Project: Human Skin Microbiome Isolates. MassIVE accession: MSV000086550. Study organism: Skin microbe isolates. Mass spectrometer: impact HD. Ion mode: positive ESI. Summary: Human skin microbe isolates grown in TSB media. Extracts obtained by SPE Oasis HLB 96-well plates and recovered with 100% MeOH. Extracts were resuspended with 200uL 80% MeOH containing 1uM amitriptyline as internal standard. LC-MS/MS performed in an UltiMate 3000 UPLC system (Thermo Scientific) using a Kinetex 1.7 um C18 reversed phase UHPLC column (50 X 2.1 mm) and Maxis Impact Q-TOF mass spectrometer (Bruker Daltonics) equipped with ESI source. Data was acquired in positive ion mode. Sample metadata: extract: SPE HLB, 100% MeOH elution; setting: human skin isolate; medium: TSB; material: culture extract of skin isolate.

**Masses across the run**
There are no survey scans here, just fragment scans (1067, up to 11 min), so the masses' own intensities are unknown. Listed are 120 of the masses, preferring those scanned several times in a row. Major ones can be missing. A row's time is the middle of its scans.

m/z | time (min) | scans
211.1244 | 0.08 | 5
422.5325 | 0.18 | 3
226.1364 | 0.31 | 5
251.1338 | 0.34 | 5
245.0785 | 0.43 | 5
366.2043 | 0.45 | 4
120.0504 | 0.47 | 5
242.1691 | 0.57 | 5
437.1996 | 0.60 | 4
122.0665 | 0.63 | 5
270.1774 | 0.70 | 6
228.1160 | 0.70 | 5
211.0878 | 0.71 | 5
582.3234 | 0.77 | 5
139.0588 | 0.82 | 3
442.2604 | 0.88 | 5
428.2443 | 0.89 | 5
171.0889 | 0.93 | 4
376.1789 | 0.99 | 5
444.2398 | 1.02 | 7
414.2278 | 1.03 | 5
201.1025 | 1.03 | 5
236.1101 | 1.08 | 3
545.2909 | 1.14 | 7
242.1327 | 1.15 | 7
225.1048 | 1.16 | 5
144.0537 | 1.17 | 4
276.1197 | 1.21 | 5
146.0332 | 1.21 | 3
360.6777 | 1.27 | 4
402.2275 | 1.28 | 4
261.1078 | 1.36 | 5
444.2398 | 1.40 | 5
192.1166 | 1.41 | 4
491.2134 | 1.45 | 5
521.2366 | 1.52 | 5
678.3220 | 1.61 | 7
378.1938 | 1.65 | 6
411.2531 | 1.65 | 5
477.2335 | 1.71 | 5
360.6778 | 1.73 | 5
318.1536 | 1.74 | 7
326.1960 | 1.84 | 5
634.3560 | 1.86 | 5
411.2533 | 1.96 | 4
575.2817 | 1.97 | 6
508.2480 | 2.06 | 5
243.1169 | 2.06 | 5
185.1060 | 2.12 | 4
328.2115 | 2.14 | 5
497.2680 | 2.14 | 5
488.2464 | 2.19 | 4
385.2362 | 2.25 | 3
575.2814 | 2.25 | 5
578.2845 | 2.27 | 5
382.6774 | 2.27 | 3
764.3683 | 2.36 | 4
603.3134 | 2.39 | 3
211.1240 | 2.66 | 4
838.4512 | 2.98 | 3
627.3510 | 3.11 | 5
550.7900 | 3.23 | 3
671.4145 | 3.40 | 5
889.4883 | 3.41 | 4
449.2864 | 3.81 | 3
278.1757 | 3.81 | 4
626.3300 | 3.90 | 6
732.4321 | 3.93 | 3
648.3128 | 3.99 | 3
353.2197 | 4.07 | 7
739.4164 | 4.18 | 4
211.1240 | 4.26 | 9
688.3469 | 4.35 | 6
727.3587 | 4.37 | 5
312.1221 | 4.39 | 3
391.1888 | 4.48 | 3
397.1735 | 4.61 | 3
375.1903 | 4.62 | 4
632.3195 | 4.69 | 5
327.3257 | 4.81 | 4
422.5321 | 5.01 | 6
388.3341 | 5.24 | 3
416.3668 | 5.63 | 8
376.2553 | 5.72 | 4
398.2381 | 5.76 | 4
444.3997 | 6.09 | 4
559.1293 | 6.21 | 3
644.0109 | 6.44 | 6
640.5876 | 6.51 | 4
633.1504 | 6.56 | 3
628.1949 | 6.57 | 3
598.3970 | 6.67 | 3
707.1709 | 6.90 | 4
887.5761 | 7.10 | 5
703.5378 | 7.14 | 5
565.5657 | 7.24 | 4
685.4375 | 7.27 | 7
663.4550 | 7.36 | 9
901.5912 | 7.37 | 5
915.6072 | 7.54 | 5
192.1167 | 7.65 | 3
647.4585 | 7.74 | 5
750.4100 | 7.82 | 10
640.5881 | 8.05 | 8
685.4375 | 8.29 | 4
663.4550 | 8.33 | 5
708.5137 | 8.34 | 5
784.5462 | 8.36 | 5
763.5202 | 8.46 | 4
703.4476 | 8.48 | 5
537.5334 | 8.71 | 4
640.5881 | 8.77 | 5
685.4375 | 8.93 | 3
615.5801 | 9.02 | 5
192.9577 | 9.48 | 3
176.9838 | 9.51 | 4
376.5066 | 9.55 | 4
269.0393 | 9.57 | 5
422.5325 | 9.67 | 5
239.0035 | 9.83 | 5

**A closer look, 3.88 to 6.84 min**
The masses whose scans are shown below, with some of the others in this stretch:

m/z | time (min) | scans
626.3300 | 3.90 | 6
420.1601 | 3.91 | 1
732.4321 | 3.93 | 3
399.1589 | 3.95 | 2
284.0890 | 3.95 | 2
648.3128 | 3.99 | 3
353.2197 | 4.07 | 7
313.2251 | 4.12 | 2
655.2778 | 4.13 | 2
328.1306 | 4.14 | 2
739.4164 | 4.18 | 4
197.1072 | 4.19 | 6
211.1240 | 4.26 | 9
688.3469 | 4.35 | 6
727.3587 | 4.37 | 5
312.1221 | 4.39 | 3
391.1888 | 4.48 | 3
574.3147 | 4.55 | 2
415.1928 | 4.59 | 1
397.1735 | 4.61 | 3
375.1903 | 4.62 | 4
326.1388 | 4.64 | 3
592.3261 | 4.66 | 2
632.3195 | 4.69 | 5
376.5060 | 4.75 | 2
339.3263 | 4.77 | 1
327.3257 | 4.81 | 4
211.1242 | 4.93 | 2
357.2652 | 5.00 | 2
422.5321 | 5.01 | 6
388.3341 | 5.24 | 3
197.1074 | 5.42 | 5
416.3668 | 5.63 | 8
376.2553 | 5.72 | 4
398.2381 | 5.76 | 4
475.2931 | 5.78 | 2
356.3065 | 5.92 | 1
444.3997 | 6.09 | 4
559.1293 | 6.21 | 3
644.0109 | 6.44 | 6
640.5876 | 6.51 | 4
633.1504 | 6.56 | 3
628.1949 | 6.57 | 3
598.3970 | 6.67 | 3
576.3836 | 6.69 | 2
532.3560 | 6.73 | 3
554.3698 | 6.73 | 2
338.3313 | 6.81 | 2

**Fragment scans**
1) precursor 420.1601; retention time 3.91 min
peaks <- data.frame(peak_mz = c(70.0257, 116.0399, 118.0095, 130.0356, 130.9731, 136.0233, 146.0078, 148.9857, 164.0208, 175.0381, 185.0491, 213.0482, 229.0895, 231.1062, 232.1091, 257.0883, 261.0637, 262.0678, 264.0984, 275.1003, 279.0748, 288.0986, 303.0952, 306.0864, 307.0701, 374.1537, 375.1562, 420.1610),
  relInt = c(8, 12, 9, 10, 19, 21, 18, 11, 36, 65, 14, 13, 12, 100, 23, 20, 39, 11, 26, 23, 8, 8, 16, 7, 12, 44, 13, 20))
Losses from the precursor: CH2O2 to 374.1537.

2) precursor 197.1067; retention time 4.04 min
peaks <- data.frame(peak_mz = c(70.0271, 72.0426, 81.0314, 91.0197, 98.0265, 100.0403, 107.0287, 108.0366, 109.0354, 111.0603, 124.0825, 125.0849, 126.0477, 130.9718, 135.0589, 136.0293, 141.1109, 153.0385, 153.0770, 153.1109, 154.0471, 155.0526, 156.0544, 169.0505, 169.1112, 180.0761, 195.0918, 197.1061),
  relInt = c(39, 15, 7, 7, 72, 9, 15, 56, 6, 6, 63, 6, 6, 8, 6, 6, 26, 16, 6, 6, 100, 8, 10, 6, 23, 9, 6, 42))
Losses from the precursor: CO to 169.1112.

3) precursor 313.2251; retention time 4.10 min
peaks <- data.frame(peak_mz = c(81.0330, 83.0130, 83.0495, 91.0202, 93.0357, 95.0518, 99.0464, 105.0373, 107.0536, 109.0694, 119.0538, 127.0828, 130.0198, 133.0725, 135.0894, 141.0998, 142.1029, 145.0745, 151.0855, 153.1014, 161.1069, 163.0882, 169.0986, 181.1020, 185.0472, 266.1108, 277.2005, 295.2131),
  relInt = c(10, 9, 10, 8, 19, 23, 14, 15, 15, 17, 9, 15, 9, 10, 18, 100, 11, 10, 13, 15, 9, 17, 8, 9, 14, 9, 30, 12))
Losses from the precursor: H2O to 295.2131. Fragments with one fitting formula: 161.1069 C10H13N2+, 83.0495 C5H7O+, 83.0130 C4H3O2+.

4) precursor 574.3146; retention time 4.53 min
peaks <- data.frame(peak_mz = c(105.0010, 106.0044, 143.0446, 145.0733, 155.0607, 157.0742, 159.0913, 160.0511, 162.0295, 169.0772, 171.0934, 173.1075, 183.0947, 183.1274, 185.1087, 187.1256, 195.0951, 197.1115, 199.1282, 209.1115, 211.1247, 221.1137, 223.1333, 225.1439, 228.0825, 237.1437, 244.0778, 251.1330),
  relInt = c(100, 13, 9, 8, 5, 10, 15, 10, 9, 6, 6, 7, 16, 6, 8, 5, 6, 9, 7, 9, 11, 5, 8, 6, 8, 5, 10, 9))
Fragments with one fitting formula: 173.1075 C11H13N2+, 159.0913 C10H11N2+, 155.0607 C10H7N2+, 143.0446 C5H7N2O3+. Possible markers: 159.0913 (tryptophan immonium).

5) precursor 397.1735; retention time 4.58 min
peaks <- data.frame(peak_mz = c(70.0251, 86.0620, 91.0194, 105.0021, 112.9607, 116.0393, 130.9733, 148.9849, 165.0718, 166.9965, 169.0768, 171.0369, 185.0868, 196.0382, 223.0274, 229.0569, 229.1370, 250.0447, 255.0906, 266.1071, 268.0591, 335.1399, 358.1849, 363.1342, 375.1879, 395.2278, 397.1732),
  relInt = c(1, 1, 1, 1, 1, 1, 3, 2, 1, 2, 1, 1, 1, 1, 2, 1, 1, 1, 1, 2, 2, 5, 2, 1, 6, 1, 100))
Ion formula probably C20H26N2NaO5+. This scan alone may not settle the call.

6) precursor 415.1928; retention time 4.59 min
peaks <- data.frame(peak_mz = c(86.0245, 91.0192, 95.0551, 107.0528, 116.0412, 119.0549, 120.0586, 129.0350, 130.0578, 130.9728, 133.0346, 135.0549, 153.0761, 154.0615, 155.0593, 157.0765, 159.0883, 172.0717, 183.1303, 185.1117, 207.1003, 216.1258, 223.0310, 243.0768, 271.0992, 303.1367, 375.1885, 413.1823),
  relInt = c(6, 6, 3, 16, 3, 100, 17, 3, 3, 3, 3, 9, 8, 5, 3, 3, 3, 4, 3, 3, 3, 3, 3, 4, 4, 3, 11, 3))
Fragments with one fitting formula: 154.0615 C6H8N3O2+, 153.0761 C5H13O5+, 135.0549 C7H7N2O+.

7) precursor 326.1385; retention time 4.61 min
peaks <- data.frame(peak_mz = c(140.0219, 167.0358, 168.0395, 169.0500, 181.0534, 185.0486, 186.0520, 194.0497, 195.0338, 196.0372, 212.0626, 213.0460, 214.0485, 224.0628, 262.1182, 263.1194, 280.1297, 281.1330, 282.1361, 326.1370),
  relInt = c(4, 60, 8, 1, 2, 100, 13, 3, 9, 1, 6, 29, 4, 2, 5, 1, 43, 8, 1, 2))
Likely formula C19H19NO4 ([M+H]+, ion C19H20NO4+).

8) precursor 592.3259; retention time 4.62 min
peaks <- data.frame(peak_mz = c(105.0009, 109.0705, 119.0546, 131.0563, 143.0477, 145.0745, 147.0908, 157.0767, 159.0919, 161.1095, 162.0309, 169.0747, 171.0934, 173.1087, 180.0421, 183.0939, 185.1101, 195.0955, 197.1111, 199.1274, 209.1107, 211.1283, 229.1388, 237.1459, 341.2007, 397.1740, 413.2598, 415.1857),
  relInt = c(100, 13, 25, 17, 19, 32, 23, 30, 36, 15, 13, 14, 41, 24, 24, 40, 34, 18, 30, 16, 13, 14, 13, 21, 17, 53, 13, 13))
Fragments with one fitting formula: 159.0919 C10H11N2+. Possible markers: 159.0919 (tryptophan immonium).

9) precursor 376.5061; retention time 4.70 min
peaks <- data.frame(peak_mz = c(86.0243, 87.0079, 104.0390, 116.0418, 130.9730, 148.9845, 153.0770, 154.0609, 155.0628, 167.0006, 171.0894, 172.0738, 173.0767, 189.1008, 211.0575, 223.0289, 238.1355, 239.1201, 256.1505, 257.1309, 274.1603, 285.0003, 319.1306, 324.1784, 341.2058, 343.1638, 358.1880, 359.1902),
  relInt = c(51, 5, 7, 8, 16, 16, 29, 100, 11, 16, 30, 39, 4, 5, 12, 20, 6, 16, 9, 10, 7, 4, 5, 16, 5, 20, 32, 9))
Fragments with one fitting formula: 154.0609 C6H8N3O2+, 153.0770 C6H9N4O+.

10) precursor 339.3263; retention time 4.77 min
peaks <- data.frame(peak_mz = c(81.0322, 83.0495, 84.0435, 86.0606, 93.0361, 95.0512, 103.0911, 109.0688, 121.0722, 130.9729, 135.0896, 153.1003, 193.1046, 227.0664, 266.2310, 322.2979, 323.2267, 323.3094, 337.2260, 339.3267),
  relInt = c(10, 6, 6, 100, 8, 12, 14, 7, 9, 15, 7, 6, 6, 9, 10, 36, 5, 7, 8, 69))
Losses from the precursor: NH3 to 322.2979. Fragments with one fitting formula: 83.0495 C5H7O+.

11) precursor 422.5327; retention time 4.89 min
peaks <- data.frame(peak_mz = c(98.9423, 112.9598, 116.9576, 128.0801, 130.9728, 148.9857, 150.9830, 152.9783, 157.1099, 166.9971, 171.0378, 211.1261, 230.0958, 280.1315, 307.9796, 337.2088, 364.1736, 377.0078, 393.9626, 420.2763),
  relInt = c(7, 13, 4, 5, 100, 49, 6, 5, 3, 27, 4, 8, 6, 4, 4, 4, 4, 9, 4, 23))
Likely inorganic or metal-containing ion. Confidence 0.80.

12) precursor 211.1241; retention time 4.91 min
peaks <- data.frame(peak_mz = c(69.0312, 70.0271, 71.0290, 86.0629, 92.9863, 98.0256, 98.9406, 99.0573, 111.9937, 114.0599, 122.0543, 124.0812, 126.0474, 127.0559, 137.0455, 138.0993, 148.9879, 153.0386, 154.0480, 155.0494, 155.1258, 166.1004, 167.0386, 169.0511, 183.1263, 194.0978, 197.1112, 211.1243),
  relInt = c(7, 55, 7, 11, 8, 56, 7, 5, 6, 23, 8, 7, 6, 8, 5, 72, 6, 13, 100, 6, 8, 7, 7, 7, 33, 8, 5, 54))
No annotation.

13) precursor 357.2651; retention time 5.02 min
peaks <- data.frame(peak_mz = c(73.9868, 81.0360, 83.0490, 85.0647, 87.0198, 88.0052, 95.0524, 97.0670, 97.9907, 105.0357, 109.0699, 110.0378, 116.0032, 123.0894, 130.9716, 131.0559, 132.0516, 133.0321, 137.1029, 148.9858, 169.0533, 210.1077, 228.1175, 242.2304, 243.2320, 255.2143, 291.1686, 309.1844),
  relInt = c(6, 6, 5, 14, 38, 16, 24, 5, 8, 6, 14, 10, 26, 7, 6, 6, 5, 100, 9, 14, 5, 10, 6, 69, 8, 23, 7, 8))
Fragments with one fitting formula: 85.0647 C5H9O+, 83.0490 C5H7O+.

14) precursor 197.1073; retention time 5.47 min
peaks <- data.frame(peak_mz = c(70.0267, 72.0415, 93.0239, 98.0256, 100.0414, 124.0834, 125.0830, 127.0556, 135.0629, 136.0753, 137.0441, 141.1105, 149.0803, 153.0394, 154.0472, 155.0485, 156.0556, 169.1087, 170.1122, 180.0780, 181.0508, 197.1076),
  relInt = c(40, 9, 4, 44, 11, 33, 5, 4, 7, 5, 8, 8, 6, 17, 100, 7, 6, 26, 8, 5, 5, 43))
Unassigned.

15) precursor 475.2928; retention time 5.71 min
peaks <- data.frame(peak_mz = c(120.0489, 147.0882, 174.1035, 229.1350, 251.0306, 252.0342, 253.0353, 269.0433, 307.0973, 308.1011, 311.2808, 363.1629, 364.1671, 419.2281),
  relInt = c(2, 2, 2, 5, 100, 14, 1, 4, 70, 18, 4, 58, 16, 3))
Ion formula probably C26H35N8O+. Another ion of the same compound would help confirm this. Much of the strong signal is not assigned to this ion.

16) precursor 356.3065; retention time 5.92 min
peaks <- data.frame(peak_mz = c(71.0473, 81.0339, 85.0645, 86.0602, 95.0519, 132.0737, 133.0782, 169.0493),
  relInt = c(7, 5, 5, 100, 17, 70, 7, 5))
Fragments with one fitting formula: 86.0602 C4H8NO+, 81.0339 C5H5O+.

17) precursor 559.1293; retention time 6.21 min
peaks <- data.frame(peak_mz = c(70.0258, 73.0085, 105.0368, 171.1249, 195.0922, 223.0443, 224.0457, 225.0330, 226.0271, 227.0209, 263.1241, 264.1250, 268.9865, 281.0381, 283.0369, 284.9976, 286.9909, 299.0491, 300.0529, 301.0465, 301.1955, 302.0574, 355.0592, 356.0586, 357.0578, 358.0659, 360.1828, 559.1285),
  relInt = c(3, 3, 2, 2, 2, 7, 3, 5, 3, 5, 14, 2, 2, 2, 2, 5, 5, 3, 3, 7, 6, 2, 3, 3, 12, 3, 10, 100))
Ion formula probably C26H25ClN6NaO3S+. This scan alone may not settle the call. Confidence 0.69.
Structure candidates for C26H25ClN6O3S [M+Na]+, most likely first:
N#CCCN(C1CCCC1)S(=O)(=O)c1ccc(Nc2ncc3c(n2)-c2ccc(Cl)cc2NC(=O)C3)cc1 0.08
[C-]#[N+]CCN(C1CCCC1)S(=O)(=O)c1ccc(Nc2ncc3c(n2)-c2ccc(Cl)cc2NC(=O)C3)cc1 0.03
not listed 0.89
Assigned peaks:
559.1285 = C26H25ClN6NaO3S+ (precursor)
360.1828 = C21H22N5O+ (loss of C5H3ClNNaO2S)
171.1249 = C7H15N4O+
105.0368 = C4H9OS+
70.0258 = CH5NNaO+

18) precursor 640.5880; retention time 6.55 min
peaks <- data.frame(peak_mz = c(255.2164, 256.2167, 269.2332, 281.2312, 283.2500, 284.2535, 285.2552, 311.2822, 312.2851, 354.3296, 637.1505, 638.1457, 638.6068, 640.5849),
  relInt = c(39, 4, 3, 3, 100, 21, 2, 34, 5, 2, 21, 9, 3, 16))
Ion formula probably C39H78NO5+. Confidence 0.69.

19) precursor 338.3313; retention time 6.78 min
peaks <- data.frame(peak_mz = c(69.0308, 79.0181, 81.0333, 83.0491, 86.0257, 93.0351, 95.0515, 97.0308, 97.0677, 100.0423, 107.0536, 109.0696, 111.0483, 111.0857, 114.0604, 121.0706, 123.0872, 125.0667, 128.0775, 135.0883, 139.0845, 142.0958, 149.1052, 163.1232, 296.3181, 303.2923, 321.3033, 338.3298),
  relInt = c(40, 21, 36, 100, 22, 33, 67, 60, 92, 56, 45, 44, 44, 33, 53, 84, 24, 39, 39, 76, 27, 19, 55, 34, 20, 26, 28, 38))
Losses from the precursor: NH3 to 321.3033. Fragments with one fitting formula: 83.0491 C5H7O+, 81.0333 C5H5O+, 79.0181 C5H3O+.

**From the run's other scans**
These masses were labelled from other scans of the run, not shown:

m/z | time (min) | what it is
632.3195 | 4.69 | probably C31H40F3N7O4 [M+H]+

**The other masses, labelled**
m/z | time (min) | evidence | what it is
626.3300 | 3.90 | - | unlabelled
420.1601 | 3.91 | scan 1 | unlabelled
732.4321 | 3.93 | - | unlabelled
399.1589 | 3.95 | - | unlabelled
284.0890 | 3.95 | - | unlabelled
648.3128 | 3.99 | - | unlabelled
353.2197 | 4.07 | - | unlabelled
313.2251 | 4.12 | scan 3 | unlabelled
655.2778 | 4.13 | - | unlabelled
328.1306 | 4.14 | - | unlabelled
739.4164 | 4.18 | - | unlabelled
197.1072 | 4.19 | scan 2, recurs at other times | unlabelled (perhaps background, or a peak's tail)
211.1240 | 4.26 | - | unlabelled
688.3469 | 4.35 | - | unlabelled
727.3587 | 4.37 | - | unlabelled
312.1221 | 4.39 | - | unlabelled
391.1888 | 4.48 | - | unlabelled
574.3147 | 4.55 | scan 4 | unlabelled
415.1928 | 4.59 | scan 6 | unlabelled
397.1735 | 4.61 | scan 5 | tentatively C20H26N2NaO5+
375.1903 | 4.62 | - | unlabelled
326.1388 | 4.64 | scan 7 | probably C19H19NO4 [M+H]+
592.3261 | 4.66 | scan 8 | unlabelled
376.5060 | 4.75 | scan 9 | unlabelled
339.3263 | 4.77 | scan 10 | unlabelled
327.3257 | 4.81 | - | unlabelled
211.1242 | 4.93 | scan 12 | unlabelled
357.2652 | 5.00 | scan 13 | unlabelled
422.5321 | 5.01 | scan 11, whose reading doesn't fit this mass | unlabelled
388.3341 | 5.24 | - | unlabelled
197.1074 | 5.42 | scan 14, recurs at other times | unlabelled (perhaps background, or a peak's tail)
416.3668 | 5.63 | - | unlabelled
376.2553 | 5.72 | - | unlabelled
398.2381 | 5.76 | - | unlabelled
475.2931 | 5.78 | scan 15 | tentatively C26H35N8O+ (the spectrum may be mixed)
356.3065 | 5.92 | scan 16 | unlabelled
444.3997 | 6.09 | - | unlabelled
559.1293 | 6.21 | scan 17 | tentatively C26H25ClN6NaO3S+
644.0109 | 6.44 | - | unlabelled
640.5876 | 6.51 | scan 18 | tentatively C39H78NO5+
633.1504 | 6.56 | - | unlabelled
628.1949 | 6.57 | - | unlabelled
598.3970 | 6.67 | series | likely a PEG-type polymer or detergent, in a series 44.026 Da apart in neutral mass
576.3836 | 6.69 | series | likely a PEG-type polymer or detergent, in a series 44.026 Da apart in neutral mass
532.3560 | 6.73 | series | likely a PEG-type polymer or detergent, in a series 44.026 Da apart in neutral mass
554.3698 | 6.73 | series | likely a PEG-type polymer or detergent, in a series 44.026 Da apart in neutral mass
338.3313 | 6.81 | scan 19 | unlabelled